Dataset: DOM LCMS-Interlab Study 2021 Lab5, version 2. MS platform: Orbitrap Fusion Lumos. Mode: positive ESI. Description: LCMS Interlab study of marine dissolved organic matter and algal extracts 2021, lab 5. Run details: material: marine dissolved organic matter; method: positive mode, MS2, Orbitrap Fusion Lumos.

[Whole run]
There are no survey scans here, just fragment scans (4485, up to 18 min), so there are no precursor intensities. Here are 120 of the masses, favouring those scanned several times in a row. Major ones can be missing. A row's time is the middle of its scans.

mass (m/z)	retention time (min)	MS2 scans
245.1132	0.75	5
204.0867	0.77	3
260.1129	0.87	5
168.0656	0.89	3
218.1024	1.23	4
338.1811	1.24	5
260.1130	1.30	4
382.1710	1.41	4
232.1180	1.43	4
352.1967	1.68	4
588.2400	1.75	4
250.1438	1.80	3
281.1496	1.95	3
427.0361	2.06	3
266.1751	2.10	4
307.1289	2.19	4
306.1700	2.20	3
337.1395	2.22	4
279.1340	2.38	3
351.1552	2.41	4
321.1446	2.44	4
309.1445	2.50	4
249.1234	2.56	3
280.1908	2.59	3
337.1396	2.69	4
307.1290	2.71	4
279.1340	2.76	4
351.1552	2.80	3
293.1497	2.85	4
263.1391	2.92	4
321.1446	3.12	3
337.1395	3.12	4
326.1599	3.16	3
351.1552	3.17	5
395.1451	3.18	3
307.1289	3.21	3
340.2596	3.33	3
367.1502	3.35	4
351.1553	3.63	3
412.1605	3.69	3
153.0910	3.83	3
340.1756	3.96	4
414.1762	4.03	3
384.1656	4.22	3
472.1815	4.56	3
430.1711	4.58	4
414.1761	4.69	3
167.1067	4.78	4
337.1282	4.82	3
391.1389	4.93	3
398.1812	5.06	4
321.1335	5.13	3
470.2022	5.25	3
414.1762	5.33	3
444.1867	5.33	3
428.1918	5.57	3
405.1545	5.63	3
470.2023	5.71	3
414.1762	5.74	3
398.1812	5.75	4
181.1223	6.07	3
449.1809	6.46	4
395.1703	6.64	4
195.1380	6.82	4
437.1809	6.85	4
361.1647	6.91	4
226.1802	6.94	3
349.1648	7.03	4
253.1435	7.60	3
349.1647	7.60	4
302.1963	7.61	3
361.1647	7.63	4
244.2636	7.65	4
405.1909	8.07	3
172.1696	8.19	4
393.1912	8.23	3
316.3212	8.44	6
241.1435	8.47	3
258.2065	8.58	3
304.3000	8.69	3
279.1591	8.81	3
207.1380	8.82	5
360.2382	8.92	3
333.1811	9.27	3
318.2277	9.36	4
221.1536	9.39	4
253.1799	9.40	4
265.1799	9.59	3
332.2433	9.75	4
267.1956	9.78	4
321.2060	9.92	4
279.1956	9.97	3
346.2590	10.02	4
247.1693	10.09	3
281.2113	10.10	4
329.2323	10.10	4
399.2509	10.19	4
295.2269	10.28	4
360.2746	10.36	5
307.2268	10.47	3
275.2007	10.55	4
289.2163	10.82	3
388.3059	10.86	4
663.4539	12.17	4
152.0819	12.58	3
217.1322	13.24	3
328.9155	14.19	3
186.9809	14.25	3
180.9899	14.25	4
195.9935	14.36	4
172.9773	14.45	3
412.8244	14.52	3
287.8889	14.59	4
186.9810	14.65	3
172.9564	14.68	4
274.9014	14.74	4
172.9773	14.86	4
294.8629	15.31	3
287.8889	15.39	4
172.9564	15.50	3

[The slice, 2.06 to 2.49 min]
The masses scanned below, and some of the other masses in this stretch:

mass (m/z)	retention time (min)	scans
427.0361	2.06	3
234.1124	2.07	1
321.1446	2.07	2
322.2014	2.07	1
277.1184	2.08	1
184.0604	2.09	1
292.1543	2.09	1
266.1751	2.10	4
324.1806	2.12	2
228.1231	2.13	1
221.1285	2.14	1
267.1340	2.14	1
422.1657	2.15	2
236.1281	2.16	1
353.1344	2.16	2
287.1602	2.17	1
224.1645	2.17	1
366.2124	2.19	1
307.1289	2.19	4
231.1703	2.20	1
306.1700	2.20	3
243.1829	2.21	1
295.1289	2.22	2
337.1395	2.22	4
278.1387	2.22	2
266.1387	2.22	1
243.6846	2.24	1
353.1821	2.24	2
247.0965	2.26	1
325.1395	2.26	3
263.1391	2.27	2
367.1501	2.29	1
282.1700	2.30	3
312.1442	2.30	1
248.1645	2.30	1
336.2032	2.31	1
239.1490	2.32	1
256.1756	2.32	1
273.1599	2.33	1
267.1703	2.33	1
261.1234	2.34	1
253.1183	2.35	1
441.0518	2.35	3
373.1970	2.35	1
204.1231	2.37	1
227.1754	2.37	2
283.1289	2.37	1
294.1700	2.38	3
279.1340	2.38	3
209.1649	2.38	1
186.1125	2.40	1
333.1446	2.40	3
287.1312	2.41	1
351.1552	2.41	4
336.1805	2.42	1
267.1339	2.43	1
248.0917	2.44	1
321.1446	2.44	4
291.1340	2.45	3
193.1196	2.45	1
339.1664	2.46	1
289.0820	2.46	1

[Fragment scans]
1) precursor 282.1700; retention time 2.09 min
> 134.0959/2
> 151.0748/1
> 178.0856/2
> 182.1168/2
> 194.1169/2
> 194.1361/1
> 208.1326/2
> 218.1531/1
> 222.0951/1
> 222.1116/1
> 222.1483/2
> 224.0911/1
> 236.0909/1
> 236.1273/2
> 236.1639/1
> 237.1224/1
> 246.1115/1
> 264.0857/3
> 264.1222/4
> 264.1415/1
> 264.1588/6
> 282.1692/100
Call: Likely formula C15H23NO4 ([M+H]+, ion C15H24NO4+). (p = 0.73).
Ranked candidates for C15H23NO4 [M+H]+:
- 18% 11-azaartemisinin, CC1CCC2C(C)C(O)=NC3OC4(C)CCC1C32OO4
- 4% ethyl 4-[bis(2-hydroxypropyl)amino]benzoate, CCOC(=O)c1ccc(N(CC(C)O)CC(C)O)cc1
- 4% CC1CCC2CC(=O)N(C)C3OC4(C)CCC1C23OO4
- 74% other
Annotated peaks:
- 134.0959 C9H12N+
- 151.0748 C9H11O2+
- 178.0856 C10H12NO2+
- 182.1168 C10H16NO2+
- 194.1169 C11H16NO2+ (loss of C4H8O2)
- 208.1326 C12H18NO2+ (loss of C3H6O2)
- 218.1531 C14H20NO+ (loss of CH2O2 + H2O)
- 222.1116 C12H16NO3+ (loss of C3H8O)
- 222.1483 C13H20NO2+ (loss of C2H4O2)
- 224.0911 C11H14NO4+ (loss of C4H10)
- 236.1273 C13H18NO3+ (loss of C2H6O)
- 236.1639 C14H22NO2+ (loss of CH2O2)
- 264.1588 C15H22NO3+ (loss of H2O)
- 282.1692 precursor

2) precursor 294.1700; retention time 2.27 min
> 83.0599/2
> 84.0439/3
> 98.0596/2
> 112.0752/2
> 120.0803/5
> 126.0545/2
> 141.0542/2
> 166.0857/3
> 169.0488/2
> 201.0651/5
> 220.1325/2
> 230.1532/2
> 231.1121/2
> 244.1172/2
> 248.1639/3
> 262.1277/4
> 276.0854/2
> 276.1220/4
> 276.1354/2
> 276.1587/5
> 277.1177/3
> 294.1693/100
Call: Ion formula probably C16H24NO4+. (p = 0.81).
Annotated peaks:
- 84.0439 C4H6NO+
- 98.0596 C5H8NO+
- 112.0752 C6H10NO+
- 120.0803 C8H10N+
- 126.0545 C6H8NO2+
- 141.0542 C7H9O3+
- 166.0857 C9H12NO2+
- 169.0488 C8H9O4+
- 220.1325 C13H18NO2+ (loss of C3H6O2)
- 230.1532 C15H20NO+ (loss of CH2O2 + H2O)
- 248.1639 C15H22NO2+ (loss of CH2O2)
- 276.1354 C16H20O4+•
- 276.1587 C16H22NO3+ (loss of H2O)
- 294.1693 precursor

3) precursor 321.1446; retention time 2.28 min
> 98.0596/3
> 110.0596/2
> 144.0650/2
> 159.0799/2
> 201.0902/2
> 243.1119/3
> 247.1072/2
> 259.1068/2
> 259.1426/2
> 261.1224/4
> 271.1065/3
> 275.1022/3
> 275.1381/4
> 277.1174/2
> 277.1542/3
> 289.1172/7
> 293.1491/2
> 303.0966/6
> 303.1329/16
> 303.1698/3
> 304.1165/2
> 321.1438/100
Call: The ion is C16H21N2O5+. (p = 0.99).
Annotated peaks:
- 98.0596 C5H8NO+
- 110.0596 C6H8NO+
- 144.0650 C6H10NO3+
- 159.0799 C11H11O+
- 201.0902 C13H13O2+
- 243.1119 C14H15N2O2+ (loss of C2H6O3)
- 247.1072 C13H15N2O3+ (loss of C3H6O2)
- 259.1068 C14H15N2O3+ (loss of C2H6O2)
- 261.1224 C14H17N2O3+ (loss of C2H4O2)
- 271.1065 C15H15N2O3+
- 275.1022 C14H15N2O4+ (loss of C2H6O)
- 275.1381 C15H19N2O3+ (loss of CH2O2)
- 277.1174 C14H17N2O4+ (loss of C2H4O)
- 277.1542 C15H21N2O3+ (loss of CO2)
- 289.1172 C15H17N2O4+ (loss of CH4O)
- 293.1491 C15H21N2O4+ (loss of CO)
- 303.1329 C16H19N2O4+ (loss of H2O)
- 321.1438 precursor

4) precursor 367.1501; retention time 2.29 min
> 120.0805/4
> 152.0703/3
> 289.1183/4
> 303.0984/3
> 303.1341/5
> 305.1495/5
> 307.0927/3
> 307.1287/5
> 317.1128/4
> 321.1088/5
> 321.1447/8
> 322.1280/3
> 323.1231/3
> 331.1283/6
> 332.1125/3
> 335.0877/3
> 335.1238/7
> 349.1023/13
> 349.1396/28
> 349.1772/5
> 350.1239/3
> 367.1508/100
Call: The ion is C17H23N2O7+. (p = 0.99).
Annotated peaks:
- 120.0805 C8H10N+
- 152.0703 C8H10NO2+
- 289.1183 C15H17N2O4+ (loss of C2H6O3)
- 303.1341 C16H19N2O4+ (loss of CH2O2 + H2O)
- 305.1495 C16H21N2O4+ (loss of CH2O3)
- 307.0927 C14H15N2O6+ (loss of C3H8O)
- 307.1287 C15H19N2O5+ (loss of C2H4O2)
- 317.1128 C16H17N2O5+
- 321.1447 C16H21N2O5+ (loss of CH2O2)
- 322.1280 C16H20NO6+ (loss of CH3NO)
- 323.1231 C15H19N2O6+ (loss of C2H4O)
- 331.1283 C17H19N2O5+ (loss of 2 H2O)
- 332.1125 C17H18NO6+ (loss of H2O + NH3)
- 335.1238 C16H19N2O6+ (loss of CH4O)
- 349.1396 C17H21N2O6+ (loss of H2O)
- 350.1239 C17H20NO7+ (loss of NH3)
- 367.1508 precursor

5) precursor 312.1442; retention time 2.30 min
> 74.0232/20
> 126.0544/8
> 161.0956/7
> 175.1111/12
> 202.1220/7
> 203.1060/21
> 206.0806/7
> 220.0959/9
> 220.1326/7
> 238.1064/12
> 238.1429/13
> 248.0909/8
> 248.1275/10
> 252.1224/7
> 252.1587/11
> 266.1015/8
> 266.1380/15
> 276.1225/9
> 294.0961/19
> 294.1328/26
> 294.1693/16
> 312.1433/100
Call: Likely formula C15H21NO6 ([M+H]+, ion C15H22NO6+). (p = 0.92).
Ranked candidates for C15H21NO6 [M+H]+:
- 28% Domoic acid, CC(=CC=CC(C)C(=O)O)C1CNC(C(=O)O)C1CC(=O)O
- 72% other
Annotated peaks:
- 74.0232 C2H4NO2+
- 126.0544 C6H8NO2+
- 161.0956 C11H13O+
- 175.1111 C12H15O+
- 202.1220 C13H16NO+
- 203.1060 C13H15O2+
- 206.0806 C11H12NO3+
- 220.0959 C12H14NO3+ (loss of C3H8O3)
- 220.1326 C13H18NO2+ (loss of C2H4O4)
- 238.1064 C12H16NO4+ (loss of C3H6O2)
- 238.1429 C13H20NO3+ (loss of C2H2O3)
- 248.0909 C13H14NO4+
- 248.1275 C14H18NO3+ (loss of CH2O2 + H2O)
- 252.1224 C13H18NO4+ (loss of C2H4O2)
- 266.1015 C13H16NO5+ (loss of C2H6O)
- 266.1380 C14H20NO4+ (loss of CH2O2)
- 276.1225 C15H18NO4+ (loss of 2 H2O)
- 294.1328 C15H20NO5+ (loss of H2O)
- 312.1433 precursor

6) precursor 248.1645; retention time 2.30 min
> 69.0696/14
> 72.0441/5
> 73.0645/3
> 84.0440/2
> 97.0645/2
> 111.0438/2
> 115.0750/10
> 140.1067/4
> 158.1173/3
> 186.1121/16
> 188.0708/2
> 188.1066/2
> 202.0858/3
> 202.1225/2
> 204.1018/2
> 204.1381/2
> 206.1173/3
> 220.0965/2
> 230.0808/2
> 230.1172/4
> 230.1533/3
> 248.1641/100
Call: Ion formula probably C15H22NO2+. (p = 0.84).
Annotated peaks:
- 69.0696 C5H9+
- 72.0441 C3H6NO+
- 73.0645 C4H9O+
- 84.0440 C4H6NO+
- 97.0645 C6H9O+
- 111.0438 C6H7O2+
- 115.0750 C6H11O2+
- 140.1067 C8H14NO+
- 158.1173 C8H16NO2+ (loss of C7H6)
- 188.1066 C12H14NO+ (loss of C3H8O)
- 202.1225 C13H16NO+ (loss of C2H6O)
- 204.1018 C12H14NO2+ (loss of C3H8)
- 204.1381 C13H18NO+ (loss of C2H4O)
- 206.1173 C12H16NO2+ (loss of C3H6)
- 230.1533 C15H20NO+ (loss of H2O)
- 248.1641 precursor

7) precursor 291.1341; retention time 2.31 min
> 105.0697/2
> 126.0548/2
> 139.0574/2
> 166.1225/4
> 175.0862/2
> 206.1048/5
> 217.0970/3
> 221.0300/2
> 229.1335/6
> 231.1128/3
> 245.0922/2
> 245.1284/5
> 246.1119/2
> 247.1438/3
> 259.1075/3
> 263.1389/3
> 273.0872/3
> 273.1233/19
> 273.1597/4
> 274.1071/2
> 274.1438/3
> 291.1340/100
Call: The ion is C15H19N2O4+. (p = 0.99).
Annotated peaks:
- 105.0697 C8H9+
- 126.0548 C6H8NO2+
- 166.1225 C10H16NO+
- 175.0862 C10H11N2O+
- 206.1048 C11H14N2O2+•
- 217.0970 C12H13N2O2+ (loss of C3H6O2)
- 229.1335 C14H17N2O+ (loss of CH2O3)
- 231.1128 C13H15N2O2+ (loss of C2H4O2)
- 245.0922 C13H13N2O3+ (loss of C2H6O)
- 245.1284 C14H17N2O2+ (loss of CH2O2)
- 246.1119 C14H16NO3+ (loss of CH3NO)
- 247.1438 C14H19N2O2+ (loss of CO2)
- 259.1075 C14H15N2O3+ (loss of CH4O)
- 263.1389 C14H19N2O3+ (loss of CO)
- 273.1233 C15H17N2O3+ (loss of H2O)
- 274.1071 C15H16NO4+ (loss of NH3)
- 291.1340 precursor

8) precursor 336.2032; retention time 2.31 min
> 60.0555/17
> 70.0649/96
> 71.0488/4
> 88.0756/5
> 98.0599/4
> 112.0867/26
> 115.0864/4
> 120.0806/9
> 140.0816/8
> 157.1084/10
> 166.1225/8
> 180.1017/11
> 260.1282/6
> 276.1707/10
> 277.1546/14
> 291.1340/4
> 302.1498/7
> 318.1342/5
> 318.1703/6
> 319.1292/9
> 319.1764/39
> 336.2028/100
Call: Likely formula C16H25N5O3 ([M+H]+, ion C16H26N5O3+). (p = 1.00).
Annotated peaks:
- 70.0649 C4H8N+
- 71.0488 C4H7O+
- 88.0756 C4H10NO+
- 98.0599 C5H8NO+
- 112.0867 C5H10N3+
- 115.0864 C5H11N2O+
- 120.0806 C8H10N+
- 140.0816 C6H10N3O+
- 157.1084 C6H13N4O+
- 166.1225 C10H16NO+
- 180.1017 C10H14NO2+
- 276.1707 C15H22N3O2+ (loss of CH4N2O)
- 277.1546 C15H21N2O3+ (loss of CH5N3)
- 319.1764 C16H23N4O3+ (loss of NH3)
- 336.2028 precursor

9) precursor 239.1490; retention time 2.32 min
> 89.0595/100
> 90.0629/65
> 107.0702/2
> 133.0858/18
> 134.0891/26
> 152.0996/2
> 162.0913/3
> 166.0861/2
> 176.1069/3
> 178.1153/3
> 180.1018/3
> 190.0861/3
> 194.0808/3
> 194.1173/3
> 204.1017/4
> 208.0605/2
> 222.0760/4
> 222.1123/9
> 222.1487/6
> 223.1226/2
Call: Likely formula C10H22O6 ([M+H]+, ion C10H23O6+). (p = 0.91).
Ranked candidates for C10H22O6 [M+H]+:
- 27% pentaethylene glycol, OCCOCCOCCOCCOCCO
- 73% other
Annotated peaks:
- 89.0595 C4H9O2+
- 133.0858 C6H13O3+

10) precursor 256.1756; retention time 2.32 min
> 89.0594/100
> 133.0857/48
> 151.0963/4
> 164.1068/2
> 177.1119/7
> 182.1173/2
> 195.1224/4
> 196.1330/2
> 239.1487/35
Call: Appears at about the same time as scan 9, and together they fit one molecule, C10H22O6, as [M+H]+ there and [M+NH4]+ here. Best structure, with high confidence: pentaethylene glycol, OCCOCCOCCOCCOCCO (C10H22O6, [M+NH4]+). (p = 0.91). Likely class: Organooxygen compounds.
Ranked candidates for C10H22O6 [M+NH4]+:
- 91% pentaethylene glycol, OCCOCCOCCOCCOCCO
- 9% other
Annotated peaks:
- 89.0594 C4H9O2+ (*CCOCCO)
- 133.0857 C6H13O3+ (*CCOCCOCCO)
- 151.0963 C6H15O4+ (*OCCOCCOCCO)
- 177.1119 C8H17O4+ (*CCOCCOCCOCCO)
- 239.1487 C10H23O6+ (loss of NH3)

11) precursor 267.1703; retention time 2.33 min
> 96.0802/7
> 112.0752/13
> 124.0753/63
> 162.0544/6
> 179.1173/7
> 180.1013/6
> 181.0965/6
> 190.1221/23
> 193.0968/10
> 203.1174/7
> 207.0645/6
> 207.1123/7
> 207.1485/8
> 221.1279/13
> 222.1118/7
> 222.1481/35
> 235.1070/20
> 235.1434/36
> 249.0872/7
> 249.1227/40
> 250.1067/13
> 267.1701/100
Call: The ion is C14H23N2O3+. (p = 0.97).
Annotated peaks:
- 96.0802 C6H10N+
- 112.0752 C6H10NO+
- 124.0753 C7H10NO+
- 179.1173 C10H15N2O+ (loss of C4H8O2)
- 180.1013 C10H14NO2+ (loss of C4H9NO)
- 181.0965 C9H13N2O2+ (loss of C5H10O)
- 190.1221 C12H16NO+ (loss of C2H7NO2)
- 193.0968 C10H13N2O2+ (loss of C4H10O)
- 203.1174 C12H15N2O+
- 207.1123 C11H15N2O2+ (loss of C3H8O)
- 207.1485 C12H19N2O+ (loss of C2H4O2)
- 221.1279 C12H17N2O2+ (loss of C2H6O)
- 222.1118 C12H16NO3+ (loss of C2H7N)
- 222.1481 C13H20NO2+ (loss of CH3NO)
- 235.1434 C13H19N2O2+ (loss of CH4O)
- 267.1701 precursor

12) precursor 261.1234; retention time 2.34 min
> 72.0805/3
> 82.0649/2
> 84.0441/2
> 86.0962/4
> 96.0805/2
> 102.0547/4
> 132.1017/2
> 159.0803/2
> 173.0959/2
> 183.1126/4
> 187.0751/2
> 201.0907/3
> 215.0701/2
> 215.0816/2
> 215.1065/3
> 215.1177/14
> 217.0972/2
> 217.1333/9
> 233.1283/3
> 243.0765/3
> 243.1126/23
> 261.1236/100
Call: The ion is C14H17N2O3+. (p = 1.00).
Annotated peaks:
- 72.0805 C4H10N+
- 82.0649 C5H8N+
- 84.0441 C4H6NO+
- 86.0962 C5H12N+
- 96.0805 C6H10N+
- 102.0547 C4H8NO2+
- 159.0803 C11H11O+
- 173.0959 C12H13O+ (loss of C2H4N2O2)
- 187.0751 C12H11O2+ (loss of C2H6N2O)
- 201.0907 C13H13O2+ (loss of CH4N2O)
- 215.0701 C13H11O3+ (loss of CH6N2)
- 215.0816 C12H11N2O2+ (loss of C2H6O)
- 215.1177 C13H15N2O+ (loss of CH2O2)
- 217.0972 C12H13N2O2+ (loss of C2H4O)
- 217.1333 C13H17N2O+ (loss of CO2)
- 233.1283 C13H17N2O2+ (loss of CO)
- 243.1126 C14H15N2O2+ (loss of H2O)
- 261.1236 precursor

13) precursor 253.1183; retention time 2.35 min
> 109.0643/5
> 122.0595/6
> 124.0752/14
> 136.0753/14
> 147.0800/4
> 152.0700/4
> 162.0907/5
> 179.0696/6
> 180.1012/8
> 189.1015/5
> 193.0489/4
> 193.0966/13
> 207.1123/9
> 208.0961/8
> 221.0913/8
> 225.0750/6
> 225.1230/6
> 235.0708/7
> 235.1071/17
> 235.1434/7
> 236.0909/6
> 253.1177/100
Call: The ion is C12H17N2O4+. (p = 0.96).
Ranked candidates for C12H16N2O4 [M+H]+:
- 8% 3-ethyl-2,5-pyrazinedipropanoic acid, CCc1nc(CCC(=O)O)cnc1CCC(=O)O
- 3% O=C1CCN=C(CCCCC2=NCCC(=O)O2)O1
- 89% other
Annotated peaks:
- 109.0643 C7H9O+
- 122.0595 C7H8NO+
- 124.0752 C7H10NO+
- 136.0753 C8H10NO+
- 147.0800 C10H11O+
- 152.0700 C8H10NO2+
- 162.0907 C10H12NO+ (loss of C2H5NO3)
- 179.0696 C10H11O3+ (loss of C2H6N2O)
- 180.1012 C10H14NO2+ (loss of C2H3NO2)
- 189.1015 C11H13N2O+ (loss of CH2O2 + H2O)
- 193.0489 C10H9O4+ (loss of C2H8N2)
- 193.0966 C10H13N2O2+ (loss of C2H4O2)
- 207.1123 C11H15N2O2+ (loss of CH2O2)
- 208.0961 C11H14NO3+ (loss of CH3NO)
- 221.0913 C11H13N2O3+ (loss of CH4O)
- 225.1230 C11H17N2O3+ (loss of CO)
- 235.1071 C12H15N2O3+ (loss of H2O)
- 236.0909 C12H14NO4+ (loss of NH3)
- 253.1177 precursor

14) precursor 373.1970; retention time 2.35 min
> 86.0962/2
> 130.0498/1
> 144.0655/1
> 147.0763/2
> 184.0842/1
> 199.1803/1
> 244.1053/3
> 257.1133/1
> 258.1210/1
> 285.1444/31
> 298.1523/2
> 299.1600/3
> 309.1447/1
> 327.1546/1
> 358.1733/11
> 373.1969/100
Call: Likely formula C17H28N2O7 ([M+H]+, ion C17H29N2O7+). (p = 0.94).
Annotated peaks:
- 86.0962 C5H12N+
- 147.0763 C5H11N2O3+
- 285.1444 C13H21N2O5+ (loss of C4H8O2)
- 299.1600 C14H23N2O5+ (loss of C3H6O2)
- 358.1733 C16H26N2O7+•
- 373.1969 precursor

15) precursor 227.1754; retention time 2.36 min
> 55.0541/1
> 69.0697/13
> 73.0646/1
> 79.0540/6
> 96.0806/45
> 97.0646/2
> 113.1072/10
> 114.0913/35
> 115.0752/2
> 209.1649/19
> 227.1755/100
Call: The ion is C12H23N2O2+. (p = 0.99).
Annotated peaks:
- 69.0697 C5H9+
- 79.0540 C6H7+
- 96.0806 C6H10N+
- 97.0646 C6H9O+
- 113.1072 C6H13N2+
- 114.0913 C6H12NO+
- 115.0752 C6H11O2+
- 209.1649 C12H21N2O+ (loss of H2O)
- 227.1755 precursor

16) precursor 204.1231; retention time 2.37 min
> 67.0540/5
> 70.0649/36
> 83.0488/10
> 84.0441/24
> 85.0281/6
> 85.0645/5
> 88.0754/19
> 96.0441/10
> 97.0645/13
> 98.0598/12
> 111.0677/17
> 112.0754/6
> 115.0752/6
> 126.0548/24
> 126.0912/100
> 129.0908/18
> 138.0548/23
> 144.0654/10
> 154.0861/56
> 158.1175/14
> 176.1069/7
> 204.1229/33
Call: The ion is C9H18NO4+. (p = 1.00).
Annotated peaks:
- 67.0540 C5H7+
- 70.0649 C4H8N+
- 83.0488 C5H7O+
- 84.0441 C4H6NO+
- 85.0281 C4H5O2+
- 85.0645 C5H9O+
- 88.0754 C4H10NO+
- 96.0441 C5H6NO+
- 97.0645 C6H9O+
- 98.0598 C5H8NO+
- 112.0754 C6H10NO+ (loss of C3H8O3)
- 115.0752 C6H11O2+ (loss of C3H7NO2)
- 126.0548 C6H8NO2+
- 126.0912 C7H12NO+ (loss of C2H6O3)
- 129.0908 C7H13O2+ (loss of C2H5NO2)
- 138.0548 C7H8NO2+
- 144.0654 C6H10NO3+ (loss of C3H8O)
- 154.0861 C8H12NO2+
- 158.1175 C8H16NO2+ (loss of CH2O2)
- 204.1229 precursor

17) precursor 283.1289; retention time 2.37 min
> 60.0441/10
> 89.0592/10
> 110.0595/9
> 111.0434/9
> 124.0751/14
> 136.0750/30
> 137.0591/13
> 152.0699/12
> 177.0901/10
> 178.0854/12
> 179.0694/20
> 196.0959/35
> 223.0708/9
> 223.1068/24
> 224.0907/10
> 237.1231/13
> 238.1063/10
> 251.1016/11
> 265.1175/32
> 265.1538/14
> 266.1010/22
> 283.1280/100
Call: The ion is C13H19N2O5+. (p = 1.00).
Annotated peaks:
- 60.0441 C2H6NO+
- 89.0592 C4H9O2+
- 110.0595 C6H8NO+
- 111.0434 C6H7O2+
- 124.0751 C7H10NO+
- 136.0750 C8H10NO+
- 137.0591 C8H9O2+
- 152.0699 C8H10NO2+
- 177.0901 C11H13O2+
- 178.0854 C10H12NO2+
- 179.0694 C10H11O3+
- 196.0959 C10H14NO3+ (loss of C3H5NO2)
- 223.0708 C10H11N2O4+ (loss of C3H8O)
- 223.1068 C11H15N2O3+ (loss of C2H4O2)
- 224.0907 C11H14NO4+ (loss of C2H5NO)
- 237.1231 C12H17N2O3+ (loss of CH2O2)
- 238.1063 C12H16NO4+ (loss of CH3NO)
- 251.1016 C12H15N2O4+ (loss of CH4O)
- 265.1175 C13H17N2O4+ (loss of H2O)
- 266.1010 C13H16NO5+ (loss of NH3)
- 283.1280 precursor

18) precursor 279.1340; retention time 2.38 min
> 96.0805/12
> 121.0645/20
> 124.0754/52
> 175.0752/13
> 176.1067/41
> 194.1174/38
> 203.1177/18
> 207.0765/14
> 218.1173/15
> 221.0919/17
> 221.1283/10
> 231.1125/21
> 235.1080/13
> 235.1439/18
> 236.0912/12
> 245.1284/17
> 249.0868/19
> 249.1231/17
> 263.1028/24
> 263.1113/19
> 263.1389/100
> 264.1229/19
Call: Reads as metal adduct ion. (p = 0.60)

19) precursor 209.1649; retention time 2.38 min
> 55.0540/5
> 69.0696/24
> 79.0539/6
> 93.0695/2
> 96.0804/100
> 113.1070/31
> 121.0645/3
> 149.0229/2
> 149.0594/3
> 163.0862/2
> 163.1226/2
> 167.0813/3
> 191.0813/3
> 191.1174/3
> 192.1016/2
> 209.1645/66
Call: The ion is C12H21N2O+. (p = 0.99).
Annotated peaks:
- 55.0540 C4H7+
- 69.0696 C5H9+
- 79.0539 C6H7+
- 96.0804 C6H10N+
- 113.1070 C6H13N2+ (loss of C6H8O)
- 209.1645 precursor

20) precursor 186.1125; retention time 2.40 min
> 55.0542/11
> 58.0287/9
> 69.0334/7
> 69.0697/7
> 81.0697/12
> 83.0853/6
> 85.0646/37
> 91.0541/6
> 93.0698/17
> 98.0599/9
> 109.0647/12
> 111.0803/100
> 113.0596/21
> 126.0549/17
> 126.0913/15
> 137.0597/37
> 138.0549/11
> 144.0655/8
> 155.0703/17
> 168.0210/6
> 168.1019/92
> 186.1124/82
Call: The ion is C9H16NO3+. (p = 1.00).
Annotated peaks:
- 55.0542 C4H7+
- 58.0287 C2H4NO+
- 69.0334 C4H5O+
- 69.0697 C5H9+
- 81.0697 C6H9+
- 83.0853 C6H11+
- 85.0646 C5H9O+
- 91.0541 C7H7+
- 93.0698 C7H9+ (loss of C2H7NO3)
- 98.0599 C5H8NO+ (loss of C4H8O2)
- 109.0647 C7H9O+ (loss of C2H7NO2)
- 111.0803 C7H11O+ (loss of C2H5NO2)
- 113.0596 C6H9O2+ (loss of C3H7NO)
- 126.0549 C6H8NO2+ (loss of C3H8O)
- 126.0913 C7H12NO+ (loss of C2H4O2)
- 137.0597 C8H9O2+
- 138.0549 C7H8NO2+
- 144.0655 C6H10NO3+ (loss of C3H6)
- 155.0703 C8H11O3+ (loss of CH5N)
- 168.1019 C9H14NO2+ (loss of H2O)
- 186.1124 precursor

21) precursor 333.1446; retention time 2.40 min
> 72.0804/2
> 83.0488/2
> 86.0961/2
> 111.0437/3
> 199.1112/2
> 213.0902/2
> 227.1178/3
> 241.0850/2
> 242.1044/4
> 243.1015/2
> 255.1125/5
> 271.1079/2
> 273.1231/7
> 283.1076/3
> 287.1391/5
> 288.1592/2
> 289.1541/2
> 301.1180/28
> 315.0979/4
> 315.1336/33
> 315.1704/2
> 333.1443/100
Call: Likely formula C17H20N2O5 ([M+H]+, ion C17H21N2O5+). (p = 0.85).
Annotated peaks:
- 72.0804 C4H10N+
- 83.0488 C5H7O+
- 86.0961 C5H12N+
- 111.0437 C6H7O2+
- 199.1112 C14H15O+
- 213.0902 C14H13O2+
- 227.1178 C14H15N2O+
- 241.0850 C15H13O3+ (loss of C2H8N2O2)
- 242.1044 C14H14N2O2+•
- 243.1015 C15H15O3+ (loss of C2H6N2O2)
- 255.1125 C15H15N2O2+ (loss of C2H6O3)
- 271.1079 C15H15N2O3+ (loss of C2H6O2)
- 273.1231 C15H17N2O3+ (loss of C2H4O2)
- 283.1076 C16H15N2O3+
- 287.1391 C16H19N2O3+ (loss of CH2O2)
- 289.1541 C16H21N2O3+ (loss of CO2)
- 301.1180 C16H17N2O4+ (loss of CH4O)
- 315.1336 C17H19N2O4+ (loss of H2O)
- 333.1443 precursor

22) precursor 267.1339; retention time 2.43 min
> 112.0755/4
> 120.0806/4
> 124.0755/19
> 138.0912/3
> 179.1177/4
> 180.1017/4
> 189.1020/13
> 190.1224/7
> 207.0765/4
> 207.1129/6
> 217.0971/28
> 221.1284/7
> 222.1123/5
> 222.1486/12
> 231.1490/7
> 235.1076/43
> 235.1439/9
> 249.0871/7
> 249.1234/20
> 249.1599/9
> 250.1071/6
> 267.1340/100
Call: The ion is C13H19N2O4+. (p = 0.92).
Annotated peaks:
- 112.0755 C6H10NO+
- 120.0806 C8H10N+
- 124.0755 C7H10NO+
- 138.0912 C8H12NO+
- 179.1177 C10H15N2O+ (loss of C3H4O3)
- 180.1017 C10H14NO2+ (loss of C3H5NO2)
- 189.1020 C11H13N2O+ (loss of C2H6O3)
- 190.1224 C12H16NO+ (loss of CH3NO3)
- 207.0765 C10H11N2O3+ (loss of C3H8O)
- 207.1129 C11H15N2O2+ (loss of C2H4O2)
- 217.0971 C12H13N2O2+
- 221.1284 C12H17N2O2+ (loss of CH2O2)
- 222.1123 C12H16NO3+ (loss of CH3NO)
- 235.1076 C12H15N2O3+ (loss of CH4O)
- 249.1234 C13H17N2O3+ (loss of H2O)
- 250.1071 C13H16NO4+ (loss of NH3)
- 267.1340 precursor

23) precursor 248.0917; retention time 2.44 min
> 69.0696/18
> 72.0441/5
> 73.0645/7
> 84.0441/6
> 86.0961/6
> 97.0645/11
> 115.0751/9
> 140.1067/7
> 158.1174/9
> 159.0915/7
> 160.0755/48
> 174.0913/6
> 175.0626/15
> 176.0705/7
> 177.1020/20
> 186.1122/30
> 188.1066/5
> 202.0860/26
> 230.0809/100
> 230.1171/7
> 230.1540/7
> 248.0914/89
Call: The ion is C13H14NO4+. (p = 1.00).
Annotated peaks:
- 69.0696 C5H9+
- 72.0441 C3H6NO+
- 73.0645 C4H9O+
- 84.0441 C4H6NO+
- 97.0645 C6H9O+
- 160.0755 C10H10NO+ (loss of C3H4O3)
- 174.0913 C11H12NO+ (loss of C2H2O3)
- 175.0626 C10H9NO2+•
- 176.0705 C10H10NO2+ (loss of C3H4O2)
- 202.0860 C12H12NO2+ (loss of CH2O2)
- 230.0809 C13H12NO3+ (loss of H2O)
- 248.0914 precursor

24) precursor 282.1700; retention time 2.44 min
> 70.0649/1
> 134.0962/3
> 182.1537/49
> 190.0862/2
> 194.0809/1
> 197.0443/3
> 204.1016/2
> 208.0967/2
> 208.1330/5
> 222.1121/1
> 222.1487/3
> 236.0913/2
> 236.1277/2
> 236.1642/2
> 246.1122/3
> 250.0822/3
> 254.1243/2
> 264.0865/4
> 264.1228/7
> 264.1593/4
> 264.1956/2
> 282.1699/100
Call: The ion is C15H24NO4+. (p = 1.00).
Annotated peaks:
- 134.0962 C9H12N+
- 182.1537 C11H20NO+
- 208.1330 C12H18NO2+ (loss of C3H6O2)
- 222.1487 C13H20NO2+ (loss of C2H4O2)
- 236.1277 C13H18NO3+ (loss of C2H6O)
- 236.1642 C14H22NO2+ (loss of CH2O2)
- 264.1593 C15H22NO3+ (loss of H2O)
- 282.1699 precursor

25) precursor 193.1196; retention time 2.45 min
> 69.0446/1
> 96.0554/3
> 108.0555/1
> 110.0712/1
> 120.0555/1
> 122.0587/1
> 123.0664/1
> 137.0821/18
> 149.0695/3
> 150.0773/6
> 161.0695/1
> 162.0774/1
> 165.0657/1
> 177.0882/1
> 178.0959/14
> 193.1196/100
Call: Likely formula C8H12N6 ([M+H]+, ion C8H13N6+). (p = 0.99).
Annotated peaks:
- 96.0554 C4H6N3+ (loss of C4H7N3)
- 108.0555 C5H6N3+ (loss of C3H7N3)
- 110.0712 C5H8N3+ (loss of C3H5N3)
- 123.0664 C5H7N4+ (loss of C3H6N2)
- 137.0821 C6H9N4+ (loss of C2H4N2)
- 149.0695 C6H7N5+•
- 150.0773 C6H8N5+ (loss of C2H5N)
- 162.0774 C7H8N5+ (loss of CH5N)
- 178.0959 C7H10N6+•
- 193.1196 precursor

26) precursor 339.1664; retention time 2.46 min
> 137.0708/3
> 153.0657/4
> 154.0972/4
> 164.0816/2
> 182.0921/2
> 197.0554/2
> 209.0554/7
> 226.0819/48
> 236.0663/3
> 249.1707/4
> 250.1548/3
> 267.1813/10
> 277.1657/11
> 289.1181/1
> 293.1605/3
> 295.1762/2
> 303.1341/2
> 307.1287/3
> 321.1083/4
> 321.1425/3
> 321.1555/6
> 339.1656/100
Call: Ion formula probably C15H23N4O5+. (p = 0.81).
Annotated peaks:
- 137.0708 C7H9N2O+
- 153.0657 C7H9N2O2+
- 154.0972 C7H12N3O+
- 164.0816 C8H10N3O+
- 182.0921 C8H12N3O2+
- 197.0554 C8H9N2O4+
- 209.0554 C9H9N2O4+
- 226.0819 C9H12N3O4+
- 236.0663 C10H10N3O4+
- 249.1707 C13H21N4O+ (loss of C2H2O4)
- 250.1548 C13H20N3O2+ (loss of C2H3NO3)
- 267.1813 C13H23N4O2+ (loss of C2O3)
- 277.1657 C14H21N4O2+ (loss of CH2O3)
- 293.1605 C14H21N4O3+ (loss of CH2O2)
- 295.1762 C14H23N4O3+ (loss of CO2)
- 321.1555 C15H21N4O4+ (loss of H2O)
- 339.1656 precursor

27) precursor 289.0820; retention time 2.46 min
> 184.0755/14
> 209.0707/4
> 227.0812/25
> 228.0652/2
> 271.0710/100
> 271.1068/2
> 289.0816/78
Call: Ion formula probably C14H13N2O5+. Possibly formed in the source. (p = 0.53).
Annotated peaks:
- 184.0755 C12H10NO+
- 209.0707 C13H9N2O+ (loss of CH4O4)
- 227.0812 C13H11N2O2+ (loss of CH2O3)
- 271.0710 C14H11N2O4+ (loss of H2O)
- 289.0816 precursor

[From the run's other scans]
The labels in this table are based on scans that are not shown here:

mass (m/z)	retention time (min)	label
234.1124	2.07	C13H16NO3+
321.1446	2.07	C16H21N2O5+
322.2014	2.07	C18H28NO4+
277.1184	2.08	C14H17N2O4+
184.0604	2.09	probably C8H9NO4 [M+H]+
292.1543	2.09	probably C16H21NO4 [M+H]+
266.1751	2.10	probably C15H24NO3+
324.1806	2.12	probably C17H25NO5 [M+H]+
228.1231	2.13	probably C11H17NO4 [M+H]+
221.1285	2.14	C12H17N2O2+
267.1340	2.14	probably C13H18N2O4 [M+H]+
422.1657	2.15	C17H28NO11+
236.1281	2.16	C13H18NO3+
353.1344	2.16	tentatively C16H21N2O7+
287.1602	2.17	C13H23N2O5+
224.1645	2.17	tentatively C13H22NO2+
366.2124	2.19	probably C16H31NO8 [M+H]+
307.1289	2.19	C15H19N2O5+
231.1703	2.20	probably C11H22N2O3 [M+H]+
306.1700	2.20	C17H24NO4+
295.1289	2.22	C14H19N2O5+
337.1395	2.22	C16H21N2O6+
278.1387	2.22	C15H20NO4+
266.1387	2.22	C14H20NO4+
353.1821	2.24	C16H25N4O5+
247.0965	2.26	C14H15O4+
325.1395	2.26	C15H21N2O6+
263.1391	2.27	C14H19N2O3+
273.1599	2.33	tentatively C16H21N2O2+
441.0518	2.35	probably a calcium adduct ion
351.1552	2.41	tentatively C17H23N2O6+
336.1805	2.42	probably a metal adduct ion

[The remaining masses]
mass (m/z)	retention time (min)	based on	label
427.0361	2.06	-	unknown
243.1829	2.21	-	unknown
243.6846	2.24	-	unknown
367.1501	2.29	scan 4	C17H23N2O7+
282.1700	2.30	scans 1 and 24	probably C15H23NO4 [M+H]+
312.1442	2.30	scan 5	probably C15H21NO6 [M+H]+
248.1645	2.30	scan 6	tentatively C15H22NO2+
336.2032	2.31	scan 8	probably C16H25N5O3 [M+H]+
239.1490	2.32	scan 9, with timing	probably [M+H]+ of the molecule that gives 256.1756 (pentaethylene glycol), usually a lab contaminant
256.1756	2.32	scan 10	pentaethylene glycol, C10H22O6 [M+NH4]+, usually a lab contaminant
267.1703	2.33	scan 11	C14H23N2O3+
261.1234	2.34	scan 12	C14H17N2O3+
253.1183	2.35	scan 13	C12H17N2O4+
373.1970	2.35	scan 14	probably C17H28N2O7 [M+H]+
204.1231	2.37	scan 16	C9H18NO4+
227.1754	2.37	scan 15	C12H23N2O2+
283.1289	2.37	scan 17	C13H19N2O5+
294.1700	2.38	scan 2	tentatively C16H24NO4+
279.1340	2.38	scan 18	probably a metal adduct ion
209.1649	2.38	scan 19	C12H21N2O+
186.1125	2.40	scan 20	C9H16NO3+
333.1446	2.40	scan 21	probably C17H20N2O5 [M+H]+
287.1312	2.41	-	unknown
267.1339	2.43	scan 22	C13H19N2O4+
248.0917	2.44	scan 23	C13H14NO4+
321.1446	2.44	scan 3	C16H21N2O5+
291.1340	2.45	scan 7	C15H19N2O4+
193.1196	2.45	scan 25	probably C8H12N6 [M+H]+
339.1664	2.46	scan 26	tentatively C15H23N4O5+
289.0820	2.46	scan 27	tentatively C14H13N2O5+

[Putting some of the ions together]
- At 2.32 min, 2 masses probably come from one molecule, pentaethylene glycol (C10H22O6), usually a lab contaminant: 256.1756 [M+NH4]+ and 239.1490 [M+H]+.